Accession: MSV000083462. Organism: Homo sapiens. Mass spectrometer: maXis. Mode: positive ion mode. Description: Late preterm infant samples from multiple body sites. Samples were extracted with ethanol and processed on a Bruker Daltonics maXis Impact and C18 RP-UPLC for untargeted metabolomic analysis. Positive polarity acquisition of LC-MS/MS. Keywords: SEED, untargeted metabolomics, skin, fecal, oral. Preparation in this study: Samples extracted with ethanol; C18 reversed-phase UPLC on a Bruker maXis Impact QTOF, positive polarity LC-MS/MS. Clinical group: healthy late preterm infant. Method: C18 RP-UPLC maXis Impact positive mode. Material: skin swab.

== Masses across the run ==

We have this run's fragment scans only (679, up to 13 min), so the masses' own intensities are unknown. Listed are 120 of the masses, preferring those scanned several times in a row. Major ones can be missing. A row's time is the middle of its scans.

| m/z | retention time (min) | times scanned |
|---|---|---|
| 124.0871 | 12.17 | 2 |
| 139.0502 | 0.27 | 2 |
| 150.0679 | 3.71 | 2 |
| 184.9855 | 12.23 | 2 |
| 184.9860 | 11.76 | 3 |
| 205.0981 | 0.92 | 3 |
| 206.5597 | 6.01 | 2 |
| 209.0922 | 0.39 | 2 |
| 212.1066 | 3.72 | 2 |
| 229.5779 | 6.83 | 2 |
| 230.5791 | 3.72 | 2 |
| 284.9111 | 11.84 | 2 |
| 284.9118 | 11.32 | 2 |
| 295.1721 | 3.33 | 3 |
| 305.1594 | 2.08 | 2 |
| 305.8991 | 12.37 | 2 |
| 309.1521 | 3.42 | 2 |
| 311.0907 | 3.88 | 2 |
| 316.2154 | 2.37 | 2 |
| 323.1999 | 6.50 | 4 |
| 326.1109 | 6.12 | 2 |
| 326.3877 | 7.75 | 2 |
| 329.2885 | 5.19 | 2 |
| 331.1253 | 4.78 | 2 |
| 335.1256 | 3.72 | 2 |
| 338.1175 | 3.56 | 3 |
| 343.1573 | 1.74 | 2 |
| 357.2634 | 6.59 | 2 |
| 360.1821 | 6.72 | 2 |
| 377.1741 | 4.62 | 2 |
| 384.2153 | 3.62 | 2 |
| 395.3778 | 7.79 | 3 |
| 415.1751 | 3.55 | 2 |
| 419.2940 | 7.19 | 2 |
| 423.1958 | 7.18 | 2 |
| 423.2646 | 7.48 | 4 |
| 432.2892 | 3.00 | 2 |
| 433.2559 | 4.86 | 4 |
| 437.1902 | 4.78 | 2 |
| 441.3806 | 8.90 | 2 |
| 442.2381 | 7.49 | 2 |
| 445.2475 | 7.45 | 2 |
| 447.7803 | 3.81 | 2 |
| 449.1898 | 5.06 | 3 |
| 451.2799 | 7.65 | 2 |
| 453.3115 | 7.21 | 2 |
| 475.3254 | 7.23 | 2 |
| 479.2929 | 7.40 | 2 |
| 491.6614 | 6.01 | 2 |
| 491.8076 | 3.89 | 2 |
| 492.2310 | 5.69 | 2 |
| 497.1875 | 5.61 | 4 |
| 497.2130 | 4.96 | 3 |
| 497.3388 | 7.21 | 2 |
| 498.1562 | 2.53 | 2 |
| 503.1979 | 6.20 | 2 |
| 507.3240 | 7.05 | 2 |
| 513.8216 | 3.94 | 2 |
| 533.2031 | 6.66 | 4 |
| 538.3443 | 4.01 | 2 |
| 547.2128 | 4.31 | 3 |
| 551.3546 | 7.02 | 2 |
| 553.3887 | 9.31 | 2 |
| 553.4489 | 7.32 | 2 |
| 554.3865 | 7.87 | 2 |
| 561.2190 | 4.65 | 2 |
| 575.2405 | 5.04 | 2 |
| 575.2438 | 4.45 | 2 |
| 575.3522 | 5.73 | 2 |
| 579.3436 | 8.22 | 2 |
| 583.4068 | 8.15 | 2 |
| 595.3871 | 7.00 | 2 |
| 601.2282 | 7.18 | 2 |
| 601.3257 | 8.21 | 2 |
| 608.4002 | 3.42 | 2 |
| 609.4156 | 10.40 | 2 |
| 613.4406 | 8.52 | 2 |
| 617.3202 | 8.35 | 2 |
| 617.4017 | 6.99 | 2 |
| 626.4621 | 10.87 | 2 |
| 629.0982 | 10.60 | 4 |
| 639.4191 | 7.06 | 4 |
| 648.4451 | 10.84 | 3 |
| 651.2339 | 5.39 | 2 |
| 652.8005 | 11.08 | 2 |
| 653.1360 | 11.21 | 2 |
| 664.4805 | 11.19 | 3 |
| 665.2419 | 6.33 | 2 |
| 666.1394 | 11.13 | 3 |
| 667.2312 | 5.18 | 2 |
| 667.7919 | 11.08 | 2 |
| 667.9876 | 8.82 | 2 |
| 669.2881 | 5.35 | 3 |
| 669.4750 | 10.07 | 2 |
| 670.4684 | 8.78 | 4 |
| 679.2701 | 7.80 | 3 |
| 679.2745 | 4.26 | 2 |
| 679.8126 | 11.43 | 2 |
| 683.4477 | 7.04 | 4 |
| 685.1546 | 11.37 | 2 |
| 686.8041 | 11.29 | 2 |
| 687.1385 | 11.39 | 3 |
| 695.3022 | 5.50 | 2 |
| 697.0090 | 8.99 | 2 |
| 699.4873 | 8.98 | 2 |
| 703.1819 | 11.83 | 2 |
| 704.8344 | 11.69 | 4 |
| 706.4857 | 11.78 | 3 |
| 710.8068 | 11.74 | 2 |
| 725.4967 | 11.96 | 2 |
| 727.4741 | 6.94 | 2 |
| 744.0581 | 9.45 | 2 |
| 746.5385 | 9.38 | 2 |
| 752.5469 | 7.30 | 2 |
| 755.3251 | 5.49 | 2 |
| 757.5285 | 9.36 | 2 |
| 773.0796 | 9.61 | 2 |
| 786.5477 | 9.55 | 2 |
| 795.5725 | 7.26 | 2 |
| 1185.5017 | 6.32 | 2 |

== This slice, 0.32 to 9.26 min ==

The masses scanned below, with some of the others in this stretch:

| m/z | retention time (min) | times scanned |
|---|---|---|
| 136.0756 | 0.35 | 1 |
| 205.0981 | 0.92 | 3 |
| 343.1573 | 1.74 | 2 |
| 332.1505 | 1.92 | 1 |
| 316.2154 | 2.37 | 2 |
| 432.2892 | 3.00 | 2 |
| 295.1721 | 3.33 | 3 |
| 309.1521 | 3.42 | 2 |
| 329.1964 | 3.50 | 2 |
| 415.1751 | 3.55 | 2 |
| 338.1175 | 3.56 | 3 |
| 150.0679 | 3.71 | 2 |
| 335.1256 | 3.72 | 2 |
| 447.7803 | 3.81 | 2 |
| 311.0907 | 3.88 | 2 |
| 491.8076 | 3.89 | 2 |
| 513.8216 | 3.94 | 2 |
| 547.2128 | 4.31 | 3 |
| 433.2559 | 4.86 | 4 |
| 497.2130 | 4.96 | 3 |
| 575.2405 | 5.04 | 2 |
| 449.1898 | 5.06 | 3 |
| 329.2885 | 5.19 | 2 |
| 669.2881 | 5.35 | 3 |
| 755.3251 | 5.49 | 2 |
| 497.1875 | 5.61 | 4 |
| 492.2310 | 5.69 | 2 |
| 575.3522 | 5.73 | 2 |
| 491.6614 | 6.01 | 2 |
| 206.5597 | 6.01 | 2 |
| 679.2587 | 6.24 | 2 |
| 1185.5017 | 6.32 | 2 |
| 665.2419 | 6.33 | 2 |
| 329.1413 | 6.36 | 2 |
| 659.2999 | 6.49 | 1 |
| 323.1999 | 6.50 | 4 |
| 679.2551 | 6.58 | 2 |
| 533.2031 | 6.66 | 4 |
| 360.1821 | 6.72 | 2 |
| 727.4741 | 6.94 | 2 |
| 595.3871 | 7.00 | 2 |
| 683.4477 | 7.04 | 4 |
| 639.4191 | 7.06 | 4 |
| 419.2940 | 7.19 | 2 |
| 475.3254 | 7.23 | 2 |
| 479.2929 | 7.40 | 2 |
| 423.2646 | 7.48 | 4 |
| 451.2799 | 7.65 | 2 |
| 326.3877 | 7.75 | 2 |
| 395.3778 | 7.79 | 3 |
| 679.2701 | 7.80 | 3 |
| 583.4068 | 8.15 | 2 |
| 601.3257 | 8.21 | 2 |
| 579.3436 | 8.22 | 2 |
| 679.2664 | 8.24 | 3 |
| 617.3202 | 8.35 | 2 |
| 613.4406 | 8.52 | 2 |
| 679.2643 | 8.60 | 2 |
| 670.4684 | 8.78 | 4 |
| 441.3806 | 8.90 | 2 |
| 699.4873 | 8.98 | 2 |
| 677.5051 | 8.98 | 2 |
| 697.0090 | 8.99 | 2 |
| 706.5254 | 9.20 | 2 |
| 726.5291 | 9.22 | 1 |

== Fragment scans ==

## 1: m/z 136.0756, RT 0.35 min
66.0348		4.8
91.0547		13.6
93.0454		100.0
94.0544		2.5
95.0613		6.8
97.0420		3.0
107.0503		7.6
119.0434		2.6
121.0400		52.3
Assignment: Composition C8H10NO+; not identified further. This scan alone may not settle the call. Some main peaks are unassigned, so the spectrum may be mixed.

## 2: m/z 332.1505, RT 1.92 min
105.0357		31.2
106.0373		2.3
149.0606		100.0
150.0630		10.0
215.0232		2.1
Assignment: Likely Diethylene glycol dibenzoate, O=C(OCCOCCOC(=O)c1ccccc1)c1ccccc1 (C18H18O5, [M+NH4]+). Class: Benzene and substituted derivatives. This scan alone may not settle the call.
Candidates for C18H18O5 [M+NH4]+, with the chance of each: 0.83 Diethylene glycol dibenzoate, O=C(OCCOCCOC(=O)c1ccccc1)c1ccccc1; 0.17 none of these
Peak assignments: 149.0606 C9H9O2+

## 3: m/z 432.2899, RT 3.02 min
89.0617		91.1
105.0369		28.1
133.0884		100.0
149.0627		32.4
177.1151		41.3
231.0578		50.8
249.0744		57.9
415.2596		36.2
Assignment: Ion formula probably C24H38N3O4+. This scan alone may not settle the call.
Peak assignments: 415.2596 C24H35N2O4+

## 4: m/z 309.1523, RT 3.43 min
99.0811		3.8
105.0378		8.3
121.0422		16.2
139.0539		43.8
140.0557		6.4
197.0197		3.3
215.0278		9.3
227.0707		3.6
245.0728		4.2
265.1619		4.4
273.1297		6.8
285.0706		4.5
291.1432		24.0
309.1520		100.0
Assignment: Precursor loses H2O to 291.1432, 2 H2O to 273.1297, CO2 to 265.1619. No confident formula. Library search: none.

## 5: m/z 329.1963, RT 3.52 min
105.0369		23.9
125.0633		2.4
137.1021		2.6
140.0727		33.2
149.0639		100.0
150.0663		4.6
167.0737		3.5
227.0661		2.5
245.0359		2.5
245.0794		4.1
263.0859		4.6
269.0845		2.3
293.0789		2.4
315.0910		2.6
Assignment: Ion formula probably C17H29O6+. Another ion of the same compound would help confirm this. Some main peaks are unassigned, so the spectrum may be mixed.

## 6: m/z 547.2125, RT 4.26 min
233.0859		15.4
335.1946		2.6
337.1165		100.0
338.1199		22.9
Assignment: Ranked ion formulas (unconfirmed): C27H35N2O8S+ 0.08. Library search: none.

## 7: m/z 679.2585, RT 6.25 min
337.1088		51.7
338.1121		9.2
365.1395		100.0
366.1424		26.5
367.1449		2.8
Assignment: Ion formula probably C38H40NaO10+. Another ion of the same compound would help confirm this.

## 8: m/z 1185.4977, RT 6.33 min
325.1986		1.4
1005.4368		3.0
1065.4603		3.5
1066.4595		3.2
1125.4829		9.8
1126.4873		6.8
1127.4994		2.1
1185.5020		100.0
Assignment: Precursor loses C2H4O2 to 1125.4829, C6H12O6 to 1005.4368. No confident formula. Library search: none.

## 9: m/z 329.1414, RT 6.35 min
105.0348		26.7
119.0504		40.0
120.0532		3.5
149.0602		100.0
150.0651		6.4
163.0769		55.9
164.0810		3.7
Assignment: Tentatively 2-(2-benzoyloxyethoxy)ethyl 4-methylbenzoate, Cc1ccc(C(=O)OCCOCCOC(=O)c2ccccc2)cc1 (C19H20O5, [M+H]+). Class: Benzene and substituted derivatives.
Candidates for C19H20O5 [M+H]+, with the chance of each: 0.62 2-(2-benzoyloxyethoxy)ethyl 4-methylbenzoate, Cc1ccc(C(=O)OCCOCCOC(=O)c2ccccc2)cc1; 0.38 none of these
Peak assignments: 105.0348 C7H5O+; 119.0504 C8H7O+; 149.0602 C9H9O2+; 163.0769 C10H11O2+

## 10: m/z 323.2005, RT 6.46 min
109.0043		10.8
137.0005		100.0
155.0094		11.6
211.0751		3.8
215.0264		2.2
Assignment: Likely butyl 3-dibutoxyphosphorylpropanoate, CCCCOC(=O)CCP(=O)(OCCCC)OCCCC (C15H31O5P, [M+H]+).
Candidates for C15H31O5P [M+H]+, with the chance of each: 0.71 butyl 3-dibutoxyphosphorylpropanoate, CCCCOC(=O)CCP(=O)(OCCCC)OCCCC; 0.29 none of these
Peak assignments: 109.0043 C2H6O3P+; 137.0005 C3H6O4P+; 155.0094 C3H8O5P+

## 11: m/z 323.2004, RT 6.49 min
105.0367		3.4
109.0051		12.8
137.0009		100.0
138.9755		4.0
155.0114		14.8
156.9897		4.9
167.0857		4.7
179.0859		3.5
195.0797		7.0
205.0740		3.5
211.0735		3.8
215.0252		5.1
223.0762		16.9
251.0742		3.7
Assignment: Tentatively butyl 3-dibutoxyphosphorylpropanoate, CCCCOC(=O)CCP(=O)(OCCCC)OCCCC (C15H31O5P, [M+H]+). Class: Organic phosphonic acids and derivatives.
Candidates for C15H31O5P [M+H]+, with the chance of each: 0.69 butyl 3-dibutoxyphosphorylpropanoate, CCCCOC(=O)CCP(=O)(OCCCC)OCCCC; 0.31 none of these
Peak assignments: 109.0051 C2H6O3P+; 137.0009 C3H6O4P+; 195.0797 C7H16O4P+

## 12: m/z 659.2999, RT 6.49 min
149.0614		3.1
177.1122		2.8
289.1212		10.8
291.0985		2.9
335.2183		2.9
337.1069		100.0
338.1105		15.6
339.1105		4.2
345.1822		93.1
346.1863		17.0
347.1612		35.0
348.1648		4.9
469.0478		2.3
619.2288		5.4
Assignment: Ranked ion formulas (unconfirmed): C35H48O10P+ 0.09. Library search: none.

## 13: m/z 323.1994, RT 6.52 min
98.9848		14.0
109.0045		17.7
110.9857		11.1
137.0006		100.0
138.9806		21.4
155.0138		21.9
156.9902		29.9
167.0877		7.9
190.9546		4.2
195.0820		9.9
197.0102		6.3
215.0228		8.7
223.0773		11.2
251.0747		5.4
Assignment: Ion C15H32O5P+, likely [M+H]+ of C15H31O5P; structure open. Class: Organic phosphonic acids and derivatives.
Candidates for C15H31O5P [M+H]+, with the chance of each: 0.35 butyl 3-dibutoxyphosphorylpropanoate, CCCCOC(=O)CCP(=O)(OCCCC)OCCCC; 0.07 butyl 2-dibutoxyphosphorylpropanoate, CCCCOC(=O)C(C)P(=O)(OCCCC)OCCCC; 0.58 none of these
Peak assignments: 98.9848 H4O4P+; 109.0045 C2H6O3P+; 110.9857 CH4O4P+; 137.0006 C3H6O4P+; 138.9806 C2H4O5P+

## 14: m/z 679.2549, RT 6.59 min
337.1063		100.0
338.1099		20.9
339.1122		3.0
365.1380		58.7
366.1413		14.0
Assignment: Ion formula probably C38H40NaO10+. Another ion of the same compound would help confirm this.

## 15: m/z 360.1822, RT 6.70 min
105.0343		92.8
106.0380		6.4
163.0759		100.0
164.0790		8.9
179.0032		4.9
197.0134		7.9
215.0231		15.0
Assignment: Tentatively Di(propylene glycol) dibenzoate, CC(COCC(C)OC(=O)c1ccccc1)OC(=O)c1ccccc1 (C20H22O5, [M+NH4]+). Class: Benzene and substituted derivatives.
Candidates for C20H22O5 [M+NH4]+, with the chance of each: 0.62 Di(propylene glycol) dibenzoate, CC(COCC(C)OC(=O)c1ccccc1)OC(=O)c1ccccc1; 0.14 2-(2-benzoyloxypropoxy)propyl benzoate, CC(COC(=O)c1ccccc1)OCC(C)OC(=O)c1ccccc1; 0.06 2-(1-benzoyloxypropan-2-yloxy)propyl benzoate, CC(COC(=O)c1ccccc1)OC(C)COC(=O)c1ccccc1; 0.04 3-(3-benzoyloxypropoxy)propyl benzoate, O=C(OCCCOCCCOC(=O)c1ccccc1)c1ccccc1; 0.14 none of these
Peak assignments: 105.0343 C7H5O+; 163.0759 C10H11O2+

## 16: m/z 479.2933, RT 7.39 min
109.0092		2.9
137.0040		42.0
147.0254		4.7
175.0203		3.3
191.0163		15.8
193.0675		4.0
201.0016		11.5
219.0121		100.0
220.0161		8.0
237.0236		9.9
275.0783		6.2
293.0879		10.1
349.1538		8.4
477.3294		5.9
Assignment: Ranked ion formulas (unconfirmed): C26H43N2O4S+ 0.14. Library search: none.

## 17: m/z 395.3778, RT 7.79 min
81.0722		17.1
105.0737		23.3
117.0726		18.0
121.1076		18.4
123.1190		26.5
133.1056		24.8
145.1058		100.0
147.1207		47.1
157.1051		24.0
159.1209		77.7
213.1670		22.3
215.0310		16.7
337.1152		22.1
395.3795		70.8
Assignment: Fragments with one fitting formula: 123.1190 C9H15+. No confident formula. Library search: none.

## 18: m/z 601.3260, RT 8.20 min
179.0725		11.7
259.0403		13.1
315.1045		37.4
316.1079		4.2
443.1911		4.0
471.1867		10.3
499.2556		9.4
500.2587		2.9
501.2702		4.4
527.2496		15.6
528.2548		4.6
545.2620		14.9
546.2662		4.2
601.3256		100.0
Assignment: Precursor loses C4H8 to 545.2620. Ranked ion formulas (unconfirmed): C30H49O12+ 0.11. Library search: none.

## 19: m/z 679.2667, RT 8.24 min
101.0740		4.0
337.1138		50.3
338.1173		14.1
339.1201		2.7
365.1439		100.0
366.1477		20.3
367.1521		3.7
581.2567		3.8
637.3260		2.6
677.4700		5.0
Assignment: Ranked ion formulas (unconfirmed): C33H43O15+ 0.09. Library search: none.

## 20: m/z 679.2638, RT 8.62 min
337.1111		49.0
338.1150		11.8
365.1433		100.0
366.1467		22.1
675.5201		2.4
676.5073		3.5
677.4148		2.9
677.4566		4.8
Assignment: Ranked ion formulas (unconfirmed): C33H43O15+ 0.22. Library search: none.

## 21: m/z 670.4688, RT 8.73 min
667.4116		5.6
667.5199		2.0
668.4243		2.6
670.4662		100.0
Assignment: Ion formula probably C38H65NNaO7+. Another ion of the same compound would help confirm this.

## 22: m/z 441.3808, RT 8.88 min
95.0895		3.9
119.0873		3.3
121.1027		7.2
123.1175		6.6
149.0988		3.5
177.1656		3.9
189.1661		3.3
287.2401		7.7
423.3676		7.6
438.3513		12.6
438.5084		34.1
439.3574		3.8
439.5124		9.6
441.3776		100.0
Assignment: Precursor loses H2O to 423.3676. Fragments with one fitting formula: 123.1175 C9H15+, 121.1027 C9H13+. No confident formula. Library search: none.

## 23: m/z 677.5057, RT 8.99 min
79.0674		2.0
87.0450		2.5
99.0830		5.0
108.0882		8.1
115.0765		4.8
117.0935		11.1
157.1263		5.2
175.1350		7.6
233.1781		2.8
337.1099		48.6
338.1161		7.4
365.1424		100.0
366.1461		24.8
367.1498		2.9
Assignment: Ion formula probably C37H70N2NaO7+. This scan alone may not settle the call.

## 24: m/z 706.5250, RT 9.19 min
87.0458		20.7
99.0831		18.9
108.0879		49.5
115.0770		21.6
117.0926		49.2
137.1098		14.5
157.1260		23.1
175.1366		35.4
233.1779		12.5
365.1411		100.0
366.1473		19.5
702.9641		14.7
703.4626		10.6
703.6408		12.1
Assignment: Ion formula probably C41H73NO6P+. Another ion of the same compound would help confirm this.

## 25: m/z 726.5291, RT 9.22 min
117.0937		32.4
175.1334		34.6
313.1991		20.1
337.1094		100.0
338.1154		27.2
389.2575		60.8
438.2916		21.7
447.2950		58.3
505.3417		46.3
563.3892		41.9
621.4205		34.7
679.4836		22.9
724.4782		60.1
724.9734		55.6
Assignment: No confident formula. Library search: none.

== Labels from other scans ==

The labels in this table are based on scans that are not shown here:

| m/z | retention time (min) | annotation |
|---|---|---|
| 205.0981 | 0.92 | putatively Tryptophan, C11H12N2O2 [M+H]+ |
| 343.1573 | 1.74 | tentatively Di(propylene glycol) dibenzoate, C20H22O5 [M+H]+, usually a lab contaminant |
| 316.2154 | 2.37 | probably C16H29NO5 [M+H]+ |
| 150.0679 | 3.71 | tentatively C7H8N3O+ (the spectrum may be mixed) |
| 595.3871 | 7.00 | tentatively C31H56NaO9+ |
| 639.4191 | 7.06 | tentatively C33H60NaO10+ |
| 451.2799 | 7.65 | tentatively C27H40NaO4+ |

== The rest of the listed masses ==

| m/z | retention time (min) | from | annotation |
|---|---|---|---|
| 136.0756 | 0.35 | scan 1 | probably C8H10NO+ (the spectrum may be mixed) |
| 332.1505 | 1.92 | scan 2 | likely Diethylene glycol dibenzoate, C18H18O5 [M+NH4]+, usually a lab contaminant |
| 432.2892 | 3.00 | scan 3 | tentatively C24H38N3O4+ |
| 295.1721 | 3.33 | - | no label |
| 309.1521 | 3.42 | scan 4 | no label |
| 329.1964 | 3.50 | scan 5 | tentatively C17H29O6+ (the spectrum may be mixed) |
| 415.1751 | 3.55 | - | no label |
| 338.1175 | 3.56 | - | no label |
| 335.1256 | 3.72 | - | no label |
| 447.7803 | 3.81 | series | likely a PEG-type polymer or detergent, in a series with steps of C2H4O |
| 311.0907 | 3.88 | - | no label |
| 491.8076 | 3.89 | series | likely a PEG-type polymer or detergent, in a series with steps of C2H4O |
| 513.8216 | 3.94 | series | likely a PEG-type polymer or detergent, in a series with steps of C2H4O |
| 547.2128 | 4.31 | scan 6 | no label |
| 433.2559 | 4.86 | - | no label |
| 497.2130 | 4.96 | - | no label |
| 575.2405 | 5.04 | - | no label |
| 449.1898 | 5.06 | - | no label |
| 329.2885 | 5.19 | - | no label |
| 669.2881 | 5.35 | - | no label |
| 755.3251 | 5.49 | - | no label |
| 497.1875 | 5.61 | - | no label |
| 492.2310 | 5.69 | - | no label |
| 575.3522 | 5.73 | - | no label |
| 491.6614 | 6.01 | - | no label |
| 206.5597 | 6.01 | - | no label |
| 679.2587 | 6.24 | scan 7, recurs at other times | tentatively C38H40NaO10+ (perhaps background, or a peak's tail) |
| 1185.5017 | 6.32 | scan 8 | no label |
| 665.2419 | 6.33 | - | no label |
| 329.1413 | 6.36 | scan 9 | tentatively 2-(2-benzoyloxyethoxy)ethyl 4-methylbenzoate, C19H20O5 [M+H]+, usually a lab contaminant |
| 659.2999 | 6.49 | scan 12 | no label |
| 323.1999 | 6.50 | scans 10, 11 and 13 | likely butyl 3-dibutoxyphosphorylpropanoate, C15H31O5P [M+H]+, usually a lab contaminant |
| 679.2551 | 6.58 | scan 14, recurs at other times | tentatively C38H40NaO10+ (perhaps background, or a peak's tail) |
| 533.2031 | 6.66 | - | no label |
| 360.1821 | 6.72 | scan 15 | tentatively Di(propylene glycol) dibenzoate, C20H22O5 [M+NH4]+, usually a lab contaminant |
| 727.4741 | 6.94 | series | likely a PEG-type polymer or detergent, in a series with steps of C2H4O |
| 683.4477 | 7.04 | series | likely a PEG-type polymer or detergent, in a series with steps of C2H4O |
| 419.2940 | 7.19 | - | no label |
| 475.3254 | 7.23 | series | likely a PEG-type polymer or detergent, in a series with steps of C2H4O |
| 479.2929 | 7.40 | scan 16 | no label |
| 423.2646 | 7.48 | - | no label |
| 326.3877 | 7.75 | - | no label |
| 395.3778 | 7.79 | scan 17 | no label |
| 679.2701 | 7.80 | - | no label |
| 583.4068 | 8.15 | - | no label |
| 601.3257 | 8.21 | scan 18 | no label |
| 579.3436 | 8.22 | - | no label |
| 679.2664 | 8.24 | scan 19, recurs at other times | no label (perhaps background, or a peak's tail) |
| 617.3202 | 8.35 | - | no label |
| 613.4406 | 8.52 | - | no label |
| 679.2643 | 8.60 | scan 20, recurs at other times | no label (perhaps background, or a peak's tail) |
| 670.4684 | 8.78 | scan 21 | tentatively C38H65NNaO7+ |
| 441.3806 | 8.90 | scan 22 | no label |
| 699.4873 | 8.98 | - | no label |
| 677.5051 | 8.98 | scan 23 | tentatively C37H70N2NaO7+ |
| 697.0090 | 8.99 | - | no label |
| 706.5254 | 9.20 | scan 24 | tentatively C41H73NO6P+ |
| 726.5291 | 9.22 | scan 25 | no label |